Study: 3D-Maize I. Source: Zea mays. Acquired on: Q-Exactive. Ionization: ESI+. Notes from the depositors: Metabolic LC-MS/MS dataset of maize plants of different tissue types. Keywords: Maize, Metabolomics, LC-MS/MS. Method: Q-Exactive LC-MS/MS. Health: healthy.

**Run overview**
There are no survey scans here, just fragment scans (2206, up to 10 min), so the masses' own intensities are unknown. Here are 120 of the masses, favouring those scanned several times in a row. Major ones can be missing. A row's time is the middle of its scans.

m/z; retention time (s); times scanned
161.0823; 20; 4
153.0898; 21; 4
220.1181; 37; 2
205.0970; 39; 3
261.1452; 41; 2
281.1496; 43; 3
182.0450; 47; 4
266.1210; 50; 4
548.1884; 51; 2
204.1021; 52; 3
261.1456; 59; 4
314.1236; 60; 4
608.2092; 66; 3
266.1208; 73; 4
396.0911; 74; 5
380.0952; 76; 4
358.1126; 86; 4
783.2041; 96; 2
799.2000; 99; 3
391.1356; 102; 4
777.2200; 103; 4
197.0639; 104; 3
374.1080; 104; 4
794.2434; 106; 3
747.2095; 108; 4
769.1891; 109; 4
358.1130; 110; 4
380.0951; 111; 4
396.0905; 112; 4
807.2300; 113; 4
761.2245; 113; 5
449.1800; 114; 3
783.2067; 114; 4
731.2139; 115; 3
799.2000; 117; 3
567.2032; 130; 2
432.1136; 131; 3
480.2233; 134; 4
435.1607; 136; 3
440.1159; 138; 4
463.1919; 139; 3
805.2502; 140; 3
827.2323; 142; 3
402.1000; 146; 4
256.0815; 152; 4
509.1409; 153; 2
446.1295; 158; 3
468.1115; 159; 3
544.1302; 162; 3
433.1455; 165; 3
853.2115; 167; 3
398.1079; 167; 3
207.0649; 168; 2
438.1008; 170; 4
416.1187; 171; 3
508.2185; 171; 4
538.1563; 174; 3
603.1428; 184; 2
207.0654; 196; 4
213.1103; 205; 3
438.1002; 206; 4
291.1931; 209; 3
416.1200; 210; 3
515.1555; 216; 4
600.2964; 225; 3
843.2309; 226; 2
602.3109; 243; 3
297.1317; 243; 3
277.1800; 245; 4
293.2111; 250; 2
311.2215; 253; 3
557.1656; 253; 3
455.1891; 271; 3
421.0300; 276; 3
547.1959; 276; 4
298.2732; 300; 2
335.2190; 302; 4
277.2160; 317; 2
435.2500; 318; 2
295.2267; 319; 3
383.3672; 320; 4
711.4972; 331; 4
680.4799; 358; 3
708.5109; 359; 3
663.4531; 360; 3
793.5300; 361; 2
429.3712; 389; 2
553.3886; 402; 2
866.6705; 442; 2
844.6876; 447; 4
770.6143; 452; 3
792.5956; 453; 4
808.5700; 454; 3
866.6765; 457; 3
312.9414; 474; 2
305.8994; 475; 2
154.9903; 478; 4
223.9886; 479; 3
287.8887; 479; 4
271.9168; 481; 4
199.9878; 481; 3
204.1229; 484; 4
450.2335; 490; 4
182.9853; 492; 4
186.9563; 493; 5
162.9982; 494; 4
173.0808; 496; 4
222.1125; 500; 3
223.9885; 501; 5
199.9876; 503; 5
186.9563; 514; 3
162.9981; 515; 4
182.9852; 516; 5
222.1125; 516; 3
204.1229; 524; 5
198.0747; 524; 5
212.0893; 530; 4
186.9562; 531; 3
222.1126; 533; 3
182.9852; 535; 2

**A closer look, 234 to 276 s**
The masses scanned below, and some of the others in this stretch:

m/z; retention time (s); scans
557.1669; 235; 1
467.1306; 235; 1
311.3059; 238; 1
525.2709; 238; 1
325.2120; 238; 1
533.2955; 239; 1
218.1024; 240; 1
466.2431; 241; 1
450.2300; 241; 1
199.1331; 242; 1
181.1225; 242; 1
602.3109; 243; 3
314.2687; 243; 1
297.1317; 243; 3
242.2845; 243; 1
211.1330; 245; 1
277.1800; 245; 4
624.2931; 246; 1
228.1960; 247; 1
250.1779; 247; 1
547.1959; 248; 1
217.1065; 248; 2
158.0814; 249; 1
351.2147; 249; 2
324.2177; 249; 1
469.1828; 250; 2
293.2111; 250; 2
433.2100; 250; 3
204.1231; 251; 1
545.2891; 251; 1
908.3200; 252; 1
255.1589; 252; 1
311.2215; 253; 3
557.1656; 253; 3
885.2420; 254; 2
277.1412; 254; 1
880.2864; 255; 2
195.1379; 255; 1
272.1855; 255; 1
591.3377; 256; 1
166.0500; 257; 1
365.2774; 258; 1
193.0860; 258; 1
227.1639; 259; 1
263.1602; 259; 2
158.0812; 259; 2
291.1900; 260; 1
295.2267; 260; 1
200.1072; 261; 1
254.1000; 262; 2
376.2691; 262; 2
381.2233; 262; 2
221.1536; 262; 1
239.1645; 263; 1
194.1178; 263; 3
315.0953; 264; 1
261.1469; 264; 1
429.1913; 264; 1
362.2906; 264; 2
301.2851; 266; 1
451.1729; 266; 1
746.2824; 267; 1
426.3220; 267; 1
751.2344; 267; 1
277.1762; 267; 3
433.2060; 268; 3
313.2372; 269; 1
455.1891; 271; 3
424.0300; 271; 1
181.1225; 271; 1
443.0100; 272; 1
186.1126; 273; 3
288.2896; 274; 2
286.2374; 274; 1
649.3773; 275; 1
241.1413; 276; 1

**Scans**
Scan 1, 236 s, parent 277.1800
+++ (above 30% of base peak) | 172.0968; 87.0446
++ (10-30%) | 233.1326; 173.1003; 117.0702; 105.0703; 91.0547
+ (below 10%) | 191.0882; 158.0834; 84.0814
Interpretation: Best ion formula, uncertain: C17H25O3+. This spectrum alone may not be enough to confirm it. Some main peaks are unassigned, so the spectrum may be mixed.

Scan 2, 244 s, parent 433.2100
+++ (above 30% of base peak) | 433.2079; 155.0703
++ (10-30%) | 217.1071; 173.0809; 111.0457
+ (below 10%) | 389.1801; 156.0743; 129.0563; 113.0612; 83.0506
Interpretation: Tentatively 1,4,7,14,17,20-hexaoxacyclohexacosane-8,13,21,26-tetrone, O=C1CCCCC(=O)OCCOCCOC(=O)CCCCC(=O)OCCOCCO1 (C20H32O10, [M+H]+). Estimated probability 0.66. Class: Carboxylic acids and derivatives.
Ranked candidates for C20H32O10 [M+H]+: 66% 1,4,7,14,17,20-hexaoxacyclohexacosane-8,13,21,26-tetrone, O=C1CCCCC(=O)OCCOCCOC(=O)CCCCC(=O)OCCOCCO1; 34% not listed
Assigned peaks: m/z 433.2079 precursor; m/z 389.1801 C18H29O9+ (loss of C2H4O); m/z 217.1071 C10H17O5+; m/z 173.0809 C8H13O4+; m/z 155.0703 C8H11O3+

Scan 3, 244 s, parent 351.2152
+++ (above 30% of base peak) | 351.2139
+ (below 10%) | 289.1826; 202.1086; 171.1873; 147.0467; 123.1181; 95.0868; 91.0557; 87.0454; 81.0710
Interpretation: Best ion formula, uncertain: C18H32NaO5+. Another ion of the same compound would help confirm this.

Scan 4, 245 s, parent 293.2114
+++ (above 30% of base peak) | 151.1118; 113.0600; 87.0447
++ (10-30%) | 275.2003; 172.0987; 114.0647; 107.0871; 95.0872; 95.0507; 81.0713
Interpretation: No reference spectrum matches. Formula candidates: C18H29O3+ 0.93. If C18H29O3+: fragments: 275.2003 C18H27O2+, 151.1118 C10H15O+, 113.0600 C6H9O2+, 87.0447 C4H7O2+.

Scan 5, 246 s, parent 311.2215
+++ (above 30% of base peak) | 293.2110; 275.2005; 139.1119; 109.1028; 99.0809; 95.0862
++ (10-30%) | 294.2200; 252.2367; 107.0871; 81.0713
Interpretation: Ion formula C18H31O4+; adduct and structure open. This scan alone may not settle the call. Estimated probability 0.98.
Assigned peaks: m/z 294.2200 C18H30O3+•; m/z 293.2110 C18H29O3+ (loss of H2O); m/z 275.2005 C18H27O2+ (loss of 2 H2O); m/z 139.1119 C9H15O+; m/z 99.0809 C6H11O+; m/z 95.0862 C7H11+

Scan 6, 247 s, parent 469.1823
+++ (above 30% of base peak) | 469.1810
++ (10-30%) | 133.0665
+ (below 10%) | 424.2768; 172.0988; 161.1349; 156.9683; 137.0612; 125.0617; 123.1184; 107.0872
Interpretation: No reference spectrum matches. No formula scored well. Small ions: 137.0612 C8H9O2+.

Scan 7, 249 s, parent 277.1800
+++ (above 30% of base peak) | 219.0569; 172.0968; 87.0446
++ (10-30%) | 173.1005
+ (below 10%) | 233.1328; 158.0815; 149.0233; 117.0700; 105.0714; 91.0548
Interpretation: Best ion formula, uncertain: C17H25O3+. This spectrum alone may not be enough to confirm it. Some main peaks are unassigned, so the spectrum may be mixed.

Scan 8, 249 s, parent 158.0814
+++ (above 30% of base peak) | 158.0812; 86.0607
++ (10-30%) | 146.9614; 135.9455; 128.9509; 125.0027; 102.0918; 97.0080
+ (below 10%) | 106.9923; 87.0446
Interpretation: Ion formula C7H12NO3+; adduct and structure open. Another ion of the same compound would help confirm this.

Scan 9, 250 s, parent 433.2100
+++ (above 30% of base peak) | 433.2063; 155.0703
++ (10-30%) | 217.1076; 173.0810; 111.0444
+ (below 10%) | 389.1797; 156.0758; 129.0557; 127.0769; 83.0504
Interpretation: Tentatively 1,4,7,14,17,20-hexaoxacyclohexacosane-8,13,21,26-tetrone, O=C1CCCCC(=O)OCCOCCOC(=O)CCCCC(=O)OCCOCCO1 (C20H32O10, [M+H]+). Estimated probability 0.67.
Ranked candidates for C20H32O10 [M+H]+: 67% 1,4,7,14,17,20-hexaoxacyclohexacosane-8,13,21,26-tetrone, O=C1CCCCC(=O)OCCOCCOC(=O)CCCCC(=O)OCCOCCO1; 33% not listed
Assigned peaks: m/z 433.2063 precursor; m/z 217.1076 C10H17O5+; m/z 173.0810 C8H13O4+; m/z 155.0703 C8H11O3+; m/z 111.0444 C6H7O2+; m/z 83.0504 C5H7O+

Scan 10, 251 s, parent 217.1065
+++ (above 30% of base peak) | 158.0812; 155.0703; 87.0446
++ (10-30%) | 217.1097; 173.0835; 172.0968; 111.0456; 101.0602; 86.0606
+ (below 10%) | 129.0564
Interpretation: Best ion formula, uncertain: C9H14N4NaO+. This spectrum alone may not be enough to confirm it.

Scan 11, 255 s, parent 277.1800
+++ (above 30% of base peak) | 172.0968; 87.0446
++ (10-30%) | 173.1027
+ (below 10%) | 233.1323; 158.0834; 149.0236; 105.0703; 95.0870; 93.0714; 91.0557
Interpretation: Best ion formula, uncertain: C17H25O3+. This scan alone may not settle the call. Some main peaks are unassigned, so the spectrum may be mixed.

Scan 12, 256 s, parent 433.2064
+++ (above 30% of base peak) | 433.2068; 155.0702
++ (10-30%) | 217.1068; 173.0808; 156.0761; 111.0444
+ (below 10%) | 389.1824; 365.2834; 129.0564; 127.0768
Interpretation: Tentatively 1,4,7,14,17,20-hexaoxacyclohexacosane-8,13,21,26-tetrone, O=C1CCCCC(=O)OCCOCCOC(=O)CCCCC(=O)OCCOCCO1 (C20H32O10, [M+H]+). Estimated probability 0.66. Class: Carboxylic acids and derivatives.
Ranked candidates for C20H32O10 [M+H]+: 66% 1,4,7,14,17,20-hexaoxacyclohexacosane-8,13,21,26-tetrone, O=C1CCCCC(=O)OCCOCCOC(=O)CCCCC(=O)OCCOCCO1; 34% not listed
Assigned peaks: m/z 433.2068 precursor; m/z 389.1824 C18H29O9+ (loss of C2H4O); m/z 217.1068 C10H17O5+; m/z 173.0808 C8H13O4+; m/z 155.0702 C8H11O3+; m/z 127.0768 C7H11O2+; m/z 111.0444 C6H7O2+

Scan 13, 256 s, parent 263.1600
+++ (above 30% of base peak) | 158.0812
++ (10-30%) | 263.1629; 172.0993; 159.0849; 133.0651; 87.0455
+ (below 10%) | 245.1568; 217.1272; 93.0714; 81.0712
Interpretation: Best ion formula, uncertain: C11H23N2O5+. This scan alone may not settle the call. Estimated probability 0.77.
Assigned peaks: m/z 263.1629 precursor; m/z 172.0993 C11H12N2+•; m/z 158.0812 C7H12NO3+; m/z 133.0651 C9H9O+

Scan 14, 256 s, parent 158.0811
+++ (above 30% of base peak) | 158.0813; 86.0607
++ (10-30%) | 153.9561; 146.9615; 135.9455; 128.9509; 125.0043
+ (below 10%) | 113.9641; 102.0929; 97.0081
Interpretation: Ion formula C7H12NO3+; adduct and structure open. Another ion of the same compound would help confirm this.

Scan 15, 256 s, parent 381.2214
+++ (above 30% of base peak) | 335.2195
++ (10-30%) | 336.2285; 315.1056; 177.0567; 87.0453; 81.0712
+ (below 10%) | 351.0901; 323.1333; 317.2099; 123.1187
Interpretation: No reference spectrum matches. Formula candidates: C16H33N2O8+ 0.09. Small ions: 87.0453 C4H7O2+.

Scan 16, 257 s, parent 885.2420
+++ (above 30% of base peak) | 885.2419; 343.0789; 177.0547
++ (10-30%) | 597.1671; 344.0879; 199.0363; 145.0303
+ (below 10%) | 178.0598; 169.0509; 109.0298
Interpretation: Tentatively COc1cc(C=CC(=O)OCC2OC(COC(C)=O)(OC3OC(COC(C)=O)C(O)C(OC(C)=O)C3OC(C)=O)C(OC(=O)C=Cc3ccc(O)c(OC)c3)C2O)ccc1O or a related isomer (C40H46O21, [M+Na]+). Estimated probability 0.53.
Assigned peaks: m/z 885.2419 precursor; m/z 344.0879 C16H17NaO7+•; m/z 343.0789 C16H16NaO7+; m/z 199.0363 C10H8NaO3+; m/z 177.0547 C10H9O3+; m/z 169.0509 C8H9O4+; m/z 109.0298 C6H5O2+

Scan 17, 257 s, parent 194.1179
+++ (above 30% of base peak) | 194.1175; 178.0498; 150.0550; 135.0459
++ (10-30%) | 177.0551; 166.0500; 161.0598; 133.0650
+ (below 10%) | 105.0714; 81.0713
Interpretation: Ion formula C11H16NO2+; adduct and structure open. This scan alone may not settle the call.

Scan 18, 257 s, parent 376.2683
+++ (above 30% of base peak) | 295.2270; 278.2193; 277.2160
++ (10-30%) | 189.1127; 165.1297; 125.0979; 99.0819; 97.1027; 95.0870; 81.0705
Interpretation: Likely formula C19H34O6 ([M+NH4]+, ion C19H38NO6+). This scan alone may not settle the call. Estimated probability 0.74.
Assigned peaks: m/z 295.2270 C18H31O3+; m/z 277.2160 C18H29O2+; m/z 189.1127 C9H17O4+; m/z 81.0705 C6H9+

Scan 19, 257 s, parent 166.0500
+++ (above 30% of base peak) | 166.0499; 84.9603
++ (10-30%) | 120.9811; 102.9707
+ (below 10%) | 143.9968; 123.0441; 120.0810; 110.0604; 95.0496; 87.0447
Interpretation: Reads as calcium adduct ion (CaC2H12N3O3+). Estimated probability 0.59.

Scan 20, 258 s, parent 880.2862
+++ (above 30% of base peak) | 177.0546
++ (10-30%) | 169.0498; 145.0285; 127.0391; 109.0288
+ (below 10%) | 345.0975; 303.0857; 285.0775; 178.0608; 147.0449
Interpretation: Appears at about the same time as scan 16, and together they fit one molecule, C40H46O21, as [M+Na]+ there and [M+NH4]+ here. Tentatively COc1cc(C=CC(=O)OCC2OC(COC(C)=O)(OC3OC(COC(C)=O)C(O)C(OC(C)=O)C3OC(C)=O)C(OC(=O)C=Cc3ccc(O)c(OC)c3)C2O)ccc1O or a related isomer (C40H46O21, [M+NH4]+). Estimated probability 0.53.
Assigned peaks: m/z 345.0975 C18H17O7+; m/z 177.0546 C10H9O3+; m/z 169.0498 C8H9O4+; m/z 145.0285 C9H5O2+; m/z 127.0391 C6H7O3+; m/z 109.0288 C6H5O2+

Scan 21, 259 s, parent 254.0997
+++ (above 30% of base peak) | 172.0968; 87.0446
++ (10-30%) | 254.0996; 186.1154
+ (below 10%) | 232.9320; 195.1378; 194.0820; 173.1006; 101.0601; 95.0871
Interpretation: Tentatively 2-[acetyl(2-acetyloxyethyl)amino]ethyl acetate, CC(=O)OCCN(CCOC(C)=O)C(C)=O (C10H17NO5, [M+Na]+). Estimated probability 0.63. Class: Carboxylic acids and derivatives.
Ranked candidates for C10H17NO5 [M+Na]+: 63% 2-[acetyl(2-acetyloxyethyl)amino]ethyl acetate, CC(=O)OCCN(CCOC(C)=O)C(C)=O; 37% not listed
Assigned peaks: m/z 254.0996 precursor; m/z 194.0820 C10H12NO3+; m/z 172.0968 C8H14NO3+ (loss of C2H3NaO2); m/z 101.0601 C5H9O2+; m/z 87.0446 C4H7O2+

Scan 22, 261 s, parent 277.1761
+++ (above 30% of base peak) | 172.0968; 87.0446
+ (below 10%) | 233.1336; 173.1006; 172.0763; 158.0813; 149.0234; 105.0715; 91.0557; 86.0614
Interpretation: Best ion formula, uncertain: C12H25N2O5+. Estimated probability 0.90.
Assigned peaks: m/z 172.0968 C8H14NO3+; m/z 158.0813 C7H12NO3+; m/z 149.0234 C8H5O3+; m/z 87.0446 C4H7O2+

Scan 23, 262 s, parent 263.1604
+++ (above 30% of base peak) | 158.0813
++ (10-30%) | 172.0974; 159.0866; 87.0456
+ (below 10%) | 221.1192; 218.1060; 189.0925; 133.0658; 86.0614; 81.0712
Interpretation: Best ion formula, uncertain: C11H23N2O5+. This scan alone may not settle the call. Estimated probability 0.78.
Assigned peaks: m/z 172.0974 C8H14NO3+ (loss of C3H9NO2); m/z 158.0813 C7H12NO3+; m/z 86.0614 C4H8NO+

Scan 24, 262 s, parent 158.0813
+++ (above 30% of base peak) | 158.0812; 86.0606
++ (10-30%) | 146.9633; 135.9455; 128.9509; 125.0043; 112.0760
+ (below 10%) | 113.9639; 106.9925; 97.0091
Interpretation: Ion formula C7H12NO3+; adduct and structure open. Another ion of the same compound would help confirm this.

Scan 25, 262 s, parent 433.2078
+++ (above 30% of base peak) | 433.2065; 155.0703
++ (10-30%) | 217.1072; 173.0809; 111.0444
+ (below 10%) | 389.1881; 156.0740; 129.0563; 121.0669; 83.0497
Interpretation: Tentatively 1,4,7,14,17,20-hexaoxacyclohexacosane-8,13,21,26-tetrone, O=C1CCCCC(=O)OCCOCCOC(=O)CCCCC(=O)OCCOCCO1 (C20H32O10, [M+H]+). Estimated probability 0.66.
Ranked candidates for C20H32O10 [M+H]+: 66% 1,4,7,14,17,20-hexaoxacyclohexacosane-8,13,21,26-tetrone, O=C1CCCCC(=O)OCCOCCOC(=O)CCCCC(=O)OCCOCCO1; 34% not listed
Assigned peaks: m/z 433.2065 precursor; m/z 217.1072 C10H17O5+; m/z 173.0809 C8H13O4+; m/z 155.0703 C8H11O3+; m/z 111.0444 C6H7O2+; m/z 83.0497 C5H7O+

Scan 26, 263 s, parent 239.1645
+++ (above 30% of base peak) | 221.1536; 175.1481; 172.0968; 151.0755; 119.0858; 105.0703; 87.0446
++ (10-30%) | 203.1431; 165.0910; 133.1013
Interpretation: Likely formula C14H22O3 ([M+H]+, ion C14H23O3+). Estimated probability 0.91.
Ranked candidates for C14H22O3 [M+H]+: 16% 3,4-Dimethyl-5-pentyl-2-furanpropanoic acid, CCCCCc1oc(CCC(=O)O)c(C)c1C; 9% CC1(C)CCCC2(C)C=C(C(=O)O)C(O)CC12; 4% CC1(C)CCCC2(C)C(O)C(C(=O)O)=CCC12; 71% not listed
Assigned peaks: m/z 221.1536 C14H21O2+ (loss of H2O); m/z 203.1431 C14H19O+ (loss of 2 H2O); m/z 175.1481 C13H19+ (loss of CH2O2 + H2O); m/z 165.0910 C10H13O2+ (loss of C4H10O); m/z 151.0755 C9H11O2+ (loss of C5H12O); m/z 133.1013 C10H13+; m/z 119.0858 C9H11+; m/z 105.0703 C8H9+; m/z 87.0446 C4H7O2+

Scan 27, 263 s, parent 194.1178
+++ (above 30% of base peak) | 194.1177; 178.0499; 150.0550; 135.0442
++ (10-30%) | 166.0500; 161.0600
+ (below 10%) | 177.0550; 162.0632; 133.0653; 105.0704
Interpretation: Ion formula C11H16NO2+; adduct and structure open.

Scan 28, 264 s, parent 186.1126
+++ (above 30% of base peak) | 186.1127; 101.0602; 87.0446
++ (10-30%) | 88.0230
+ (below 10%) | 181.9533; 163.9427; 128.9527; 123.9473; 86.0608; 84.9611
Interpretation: Best ion formula, uncertain: C9H16NO3+. Estimated probability 0.78.
Assigned peaks: m/z 186.1127 precursor; m/z 101.0602 C5H9O2+ (loss of C4H7NO); m/z 87.0446 C4H7O2+ (loss of C5H9NO); m/z 86.0608 C4H8NO+

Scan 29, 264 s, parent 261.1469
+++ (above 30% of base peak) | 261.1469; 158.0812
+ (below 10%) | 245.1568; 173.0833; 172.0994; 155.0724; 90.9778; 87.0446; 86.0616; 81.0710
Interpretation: Elutes with scan 26, and the two masses fit one molecule, C14H22O3, as [M+H]+ there and [M+Na]+ here. So this ion is probably C14H22NaO3+.

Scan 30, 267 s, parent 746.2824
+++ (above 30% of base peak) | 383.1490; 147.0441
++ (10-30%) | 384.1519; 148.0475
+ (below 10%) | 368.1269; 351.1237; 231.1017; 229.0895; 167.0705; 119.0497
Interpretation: Likely formula C40H40O13 ([M+NH4]+, ion C40H44NO13+). Estimated probability 0.99.
Assigned peaks: m/z 383.1490 C22H23O6+; m/z 351.1237 C21H19O5+; m/z 231.1017 C14H15O3+; m/z 167.0705 C9H11O3+; m/z 147.0441 C9H7O2+; m/z 119.0497 C8H7O+

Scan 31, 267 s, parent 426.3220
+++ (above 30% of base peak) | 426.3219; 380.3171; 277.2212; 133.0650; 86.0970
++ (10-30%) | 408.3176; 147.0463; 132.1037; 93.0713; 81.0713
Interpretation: Likely formula C24H43NO5 ([M+H]+, ion C24H44NO5+). Estimated probability 0.78. Class: Carboxylic acids and derivatives.
Assigned peaks: m/z 426.3219 precursor; m/z 380.3171 C23H42NO3+ (loss of CH2O2); m/z 133.0650 C9H9O+; m/z 86.0970 C5H12N+

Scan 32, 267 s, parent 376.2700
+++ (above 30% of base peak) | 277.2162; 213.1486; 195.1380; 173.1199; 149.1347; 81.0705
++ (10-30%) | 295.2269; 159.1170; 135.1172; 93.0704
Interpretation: Ion formula C19H38NO6+; adduct and structure open. Estimated probability 0.96.
Assigned peaks: m/z 295.2269 C18H31O3+; m/z 277.2162 C18H29O2+; m/z 213.1486 C12H21O3+; m/z 195.1380 C12H19O2+; m/z 173.1199 C12H15N+•; m/z 159.1170 C12H15+; m/z 135.1172 C10H15+; m/z 93.0704 C7H9+; m/z 81.0705 C6H9+

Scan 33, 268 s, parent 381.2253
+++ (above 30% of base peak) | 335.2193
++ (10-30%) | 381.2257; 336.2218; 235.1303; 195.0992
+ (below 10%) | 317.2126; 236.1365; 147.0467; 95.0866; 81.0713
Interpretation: Comes out with scan 18, and together they fit one molecule, C19H34O6, as [M+NH4]+ there and [M+Na]+ here. From this scan alone: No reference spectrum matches. Formula candidates: C19H34NaO6+ 0.25; C16H33N2O8+ 0.09.

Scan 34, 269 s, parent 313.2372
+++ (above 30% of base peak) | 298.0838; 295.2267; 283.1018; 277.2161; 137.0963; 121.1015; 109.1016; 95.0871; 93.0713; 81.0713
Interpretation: Likely formula C18H32O4 ([M+H]+, ion C18H33O4+). Estimated probability 0.76.
Assigned peaks: m/z 295.2267 C18H31O3+ (loss of H2O); m/z 277.2161 C18H29O2+ (loss of 2 H2O); m/z 137.0963 C9H13O+; m/z 121.1015 C9H13+; m/z 109.1016 C8H13+

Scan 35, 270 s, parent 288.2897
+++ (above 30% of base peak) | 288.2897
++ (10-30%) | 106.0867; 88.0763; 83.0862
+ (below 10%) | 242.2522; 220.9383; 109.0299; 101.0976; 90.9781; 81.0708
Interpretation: Ion formula C17H38NO2+; adduct and structure open. Estimated probability 0.97.
Assigned peaks: m/z 288.2897 precursor; m/z 83.0862 C6H11+; m/z 81.0708 C6H9+

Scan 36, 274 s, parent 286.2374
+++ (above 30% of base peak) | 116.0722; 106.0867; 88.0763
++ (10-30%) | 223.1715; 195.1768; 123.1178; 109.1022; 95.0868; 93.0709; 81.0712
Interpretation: Ion formula C16H32NO3+; adduct and structure open. Estimated probability 0.99.
Assigned peaks: m/z 123.1178 C9H15+; m/z 109.1022 C8H13+; m/z 106.0867 C4H12NO2+; m/z 95.0868 C7H11+; m/z 93.0709 C7H9+; m/z 88.0763 C4H10NO+; m/z 81.0712 C6H9+

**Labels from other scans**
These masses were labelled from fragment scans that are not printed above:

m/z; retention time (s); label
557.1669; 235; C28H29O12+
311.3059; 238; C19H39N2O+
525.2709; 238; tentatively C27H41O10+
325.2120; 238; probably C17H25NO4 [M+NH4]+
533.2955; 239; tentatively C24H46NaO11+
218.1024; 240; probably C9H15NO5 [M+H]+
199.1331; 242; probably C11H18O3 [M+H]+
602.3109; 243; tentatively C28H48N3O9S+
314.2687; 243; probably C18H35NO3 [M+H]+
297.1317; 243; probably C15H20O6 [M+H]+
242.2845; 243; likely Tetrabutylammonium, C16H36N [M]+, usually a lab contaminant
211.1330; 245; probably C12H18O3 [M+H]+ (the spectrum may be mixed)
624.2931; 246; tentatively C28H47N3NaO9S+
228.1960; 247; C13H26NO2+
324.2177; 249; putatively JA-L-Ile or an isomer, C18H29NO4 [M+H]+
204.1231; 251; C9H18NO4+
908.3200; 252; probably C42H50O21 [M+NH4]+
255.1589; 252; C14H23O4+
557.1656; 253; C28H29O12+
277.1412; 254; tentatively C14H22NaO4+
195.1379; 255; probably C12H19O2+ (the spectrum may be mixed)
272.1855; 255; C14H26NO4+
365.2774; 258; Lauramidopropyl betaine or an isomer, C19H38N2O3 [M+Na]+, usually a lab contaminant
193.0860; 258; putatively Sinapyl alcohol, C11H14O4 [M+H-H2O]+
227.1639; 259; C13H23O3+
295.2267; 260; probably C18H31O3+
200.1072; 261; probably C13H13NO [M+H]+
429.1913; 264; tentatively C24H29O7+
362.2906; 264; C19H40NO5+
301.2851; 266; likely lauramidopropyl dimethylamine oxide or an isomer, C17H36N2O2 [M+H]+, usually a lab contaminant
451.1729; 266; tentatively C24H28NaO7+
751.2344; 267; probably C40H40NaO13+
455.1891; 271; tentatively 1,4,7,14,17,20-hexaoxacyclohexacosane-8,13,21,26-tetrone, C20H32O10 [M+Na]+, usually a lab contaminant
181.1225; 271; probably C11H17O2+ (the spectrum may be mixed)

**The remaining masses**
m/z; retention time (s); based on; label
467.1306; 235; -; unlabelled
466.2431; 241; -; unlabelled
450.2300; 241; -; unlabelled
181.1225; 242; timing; probably [M+H-H2O]+ of the molecule that gives 199.1331 (C11H18O3)
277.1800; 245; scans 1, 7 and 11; tentatively C17H25O3+ (the spectrum may be mixed)
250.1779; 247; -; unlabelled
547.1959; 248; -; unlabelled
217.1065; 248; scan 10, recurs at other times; tentatively C9H14N4NaO+ (perhaps background, or a peak's tail)
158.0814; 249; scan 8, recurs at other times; probably C7H12NO3+ (perhaps background, or a peak's tail)
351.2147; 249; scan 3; tentatively C18H32NaO5+
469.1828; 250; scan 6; unlabelled
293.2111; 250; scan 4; unlabelled
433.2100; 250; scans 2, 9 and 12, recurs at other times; tentatively 1,4,7,14,17,20-hexaoxacyclohexacosane-8,13,21,26-tetrone, C20H32O10 [M+H]+, usually a lab contaminant (perhaps background, or a peak's tail)
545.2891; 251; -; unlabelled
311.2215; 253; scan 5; probably C18H31O4+
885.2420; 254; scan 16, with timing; probably [M+Na]+ of the molecule that gives 880.2864 (C40H46O21)
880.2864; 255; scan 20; tentatively COc1cc(C=CC(=O)OCC2OC(COC(C)=O)(OC3OC(COC(C)=O)C(O)C(OC(C)=O)C3OC(C)=O)C(OC(=O)C=Cc3ccc(O)c(OC)c3)C2O)ccc1O or an isomer, C40H46O21 [M+NH4]+
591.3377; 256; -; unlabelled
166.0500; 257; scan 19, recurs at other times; probably a calcium adduct ion (perhaps background, or a peak's tail)
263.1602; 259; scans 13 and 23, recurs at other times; tentatively C11H23N2O5+ (perhaps background, or a peak's tail)
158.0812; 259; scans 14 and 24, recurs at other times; probably C7H12NO3+ (perhaps background, or a peak's tail)
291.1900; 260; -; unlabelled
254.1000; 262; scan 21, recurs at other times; tentatively 2-[acetyl(2-acetyloxyethyl)amino]ethyl acetate, C10H17NO5 [M+Na]+, usually a lab contaminant (perhaps background, or a peak's tail)
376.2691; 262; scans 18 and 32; probably C19H34O6 [M+NH4]+
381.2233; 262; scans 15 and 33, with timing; probably [M+Na]+ of the molecule that gives 376.2691 (C19H34O6)
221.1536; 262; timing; probably [M+H-H2O]+ of the molecule that gives 239.1645 (C14H22O3)
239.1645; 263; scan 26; probably C14H22O3 [M+H]+
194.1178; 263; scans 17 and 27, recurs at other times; probably C11H16NO2+ (perhaps background, or a peak's tail)
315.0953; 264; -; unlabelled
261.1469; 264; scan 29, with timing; probably [M+Na]+ of the molecule that gives 239.1645 (C14H22O3)
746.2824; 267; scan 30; probably C40H40O13 [M+NH4]+
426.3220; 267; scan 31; probably C24H43NO5 [M+H]+
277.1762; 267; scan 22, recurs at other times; tentatively C12H25N2O5+ (perhaps background, or a peak's tail)
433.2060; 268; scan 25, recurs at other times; tentatively 1,4,7,14,17,20-hexaoxacyclohexacosane-8,13,21,26-tetrone, C20H32O10 [M+H]+, usually a lab contaminant (perhaps background, or a peak's tail)
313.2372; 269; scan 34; probably C18H32O4 [M+H]+
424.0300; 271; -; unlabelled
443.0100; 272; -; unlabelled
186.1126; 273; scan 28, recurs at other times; tentatively C9H16NO3+ (perhaps background, or a peak's tail)
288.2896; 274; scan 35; C17H38NO2+
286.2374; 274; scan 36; C16H32NO3+
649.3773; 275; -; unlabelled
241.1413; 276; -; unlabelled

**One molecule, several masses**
- At 242 s, 2 masses probably come from one molecule, C11H18O3: 199.1331 [M+H]+ and 181.1225 [M+H-H2O]+.
- At 255 s, 2 masses probably come from one molecule, tentatively COc1cc(C=CC(=O)OCC2OC(COC(C)=O)(OC3OC(COC(C)=O)C(O)C(OC(C)=O)C3OC(C)=O)C(OC(=O)C=Cc3ccc(O)c(OC)c3)C2O)ccc1O or an isomer (C40H46O21): 880.2864 [M+NH4]+ and 885.2420 [M+Na]+.
- At 262 s, 2 masses probably come from one molecule, C19H34O6: 376.2691 [M+NH4]+ and 381.2233 [M+Na]+.
- At 263 s, 3 masses probably come from one molecule, C14H22O3: 239.1645 [M+H]+, 261.1469 [M+Na]+ and 221.1536 [M+H-H2O]+.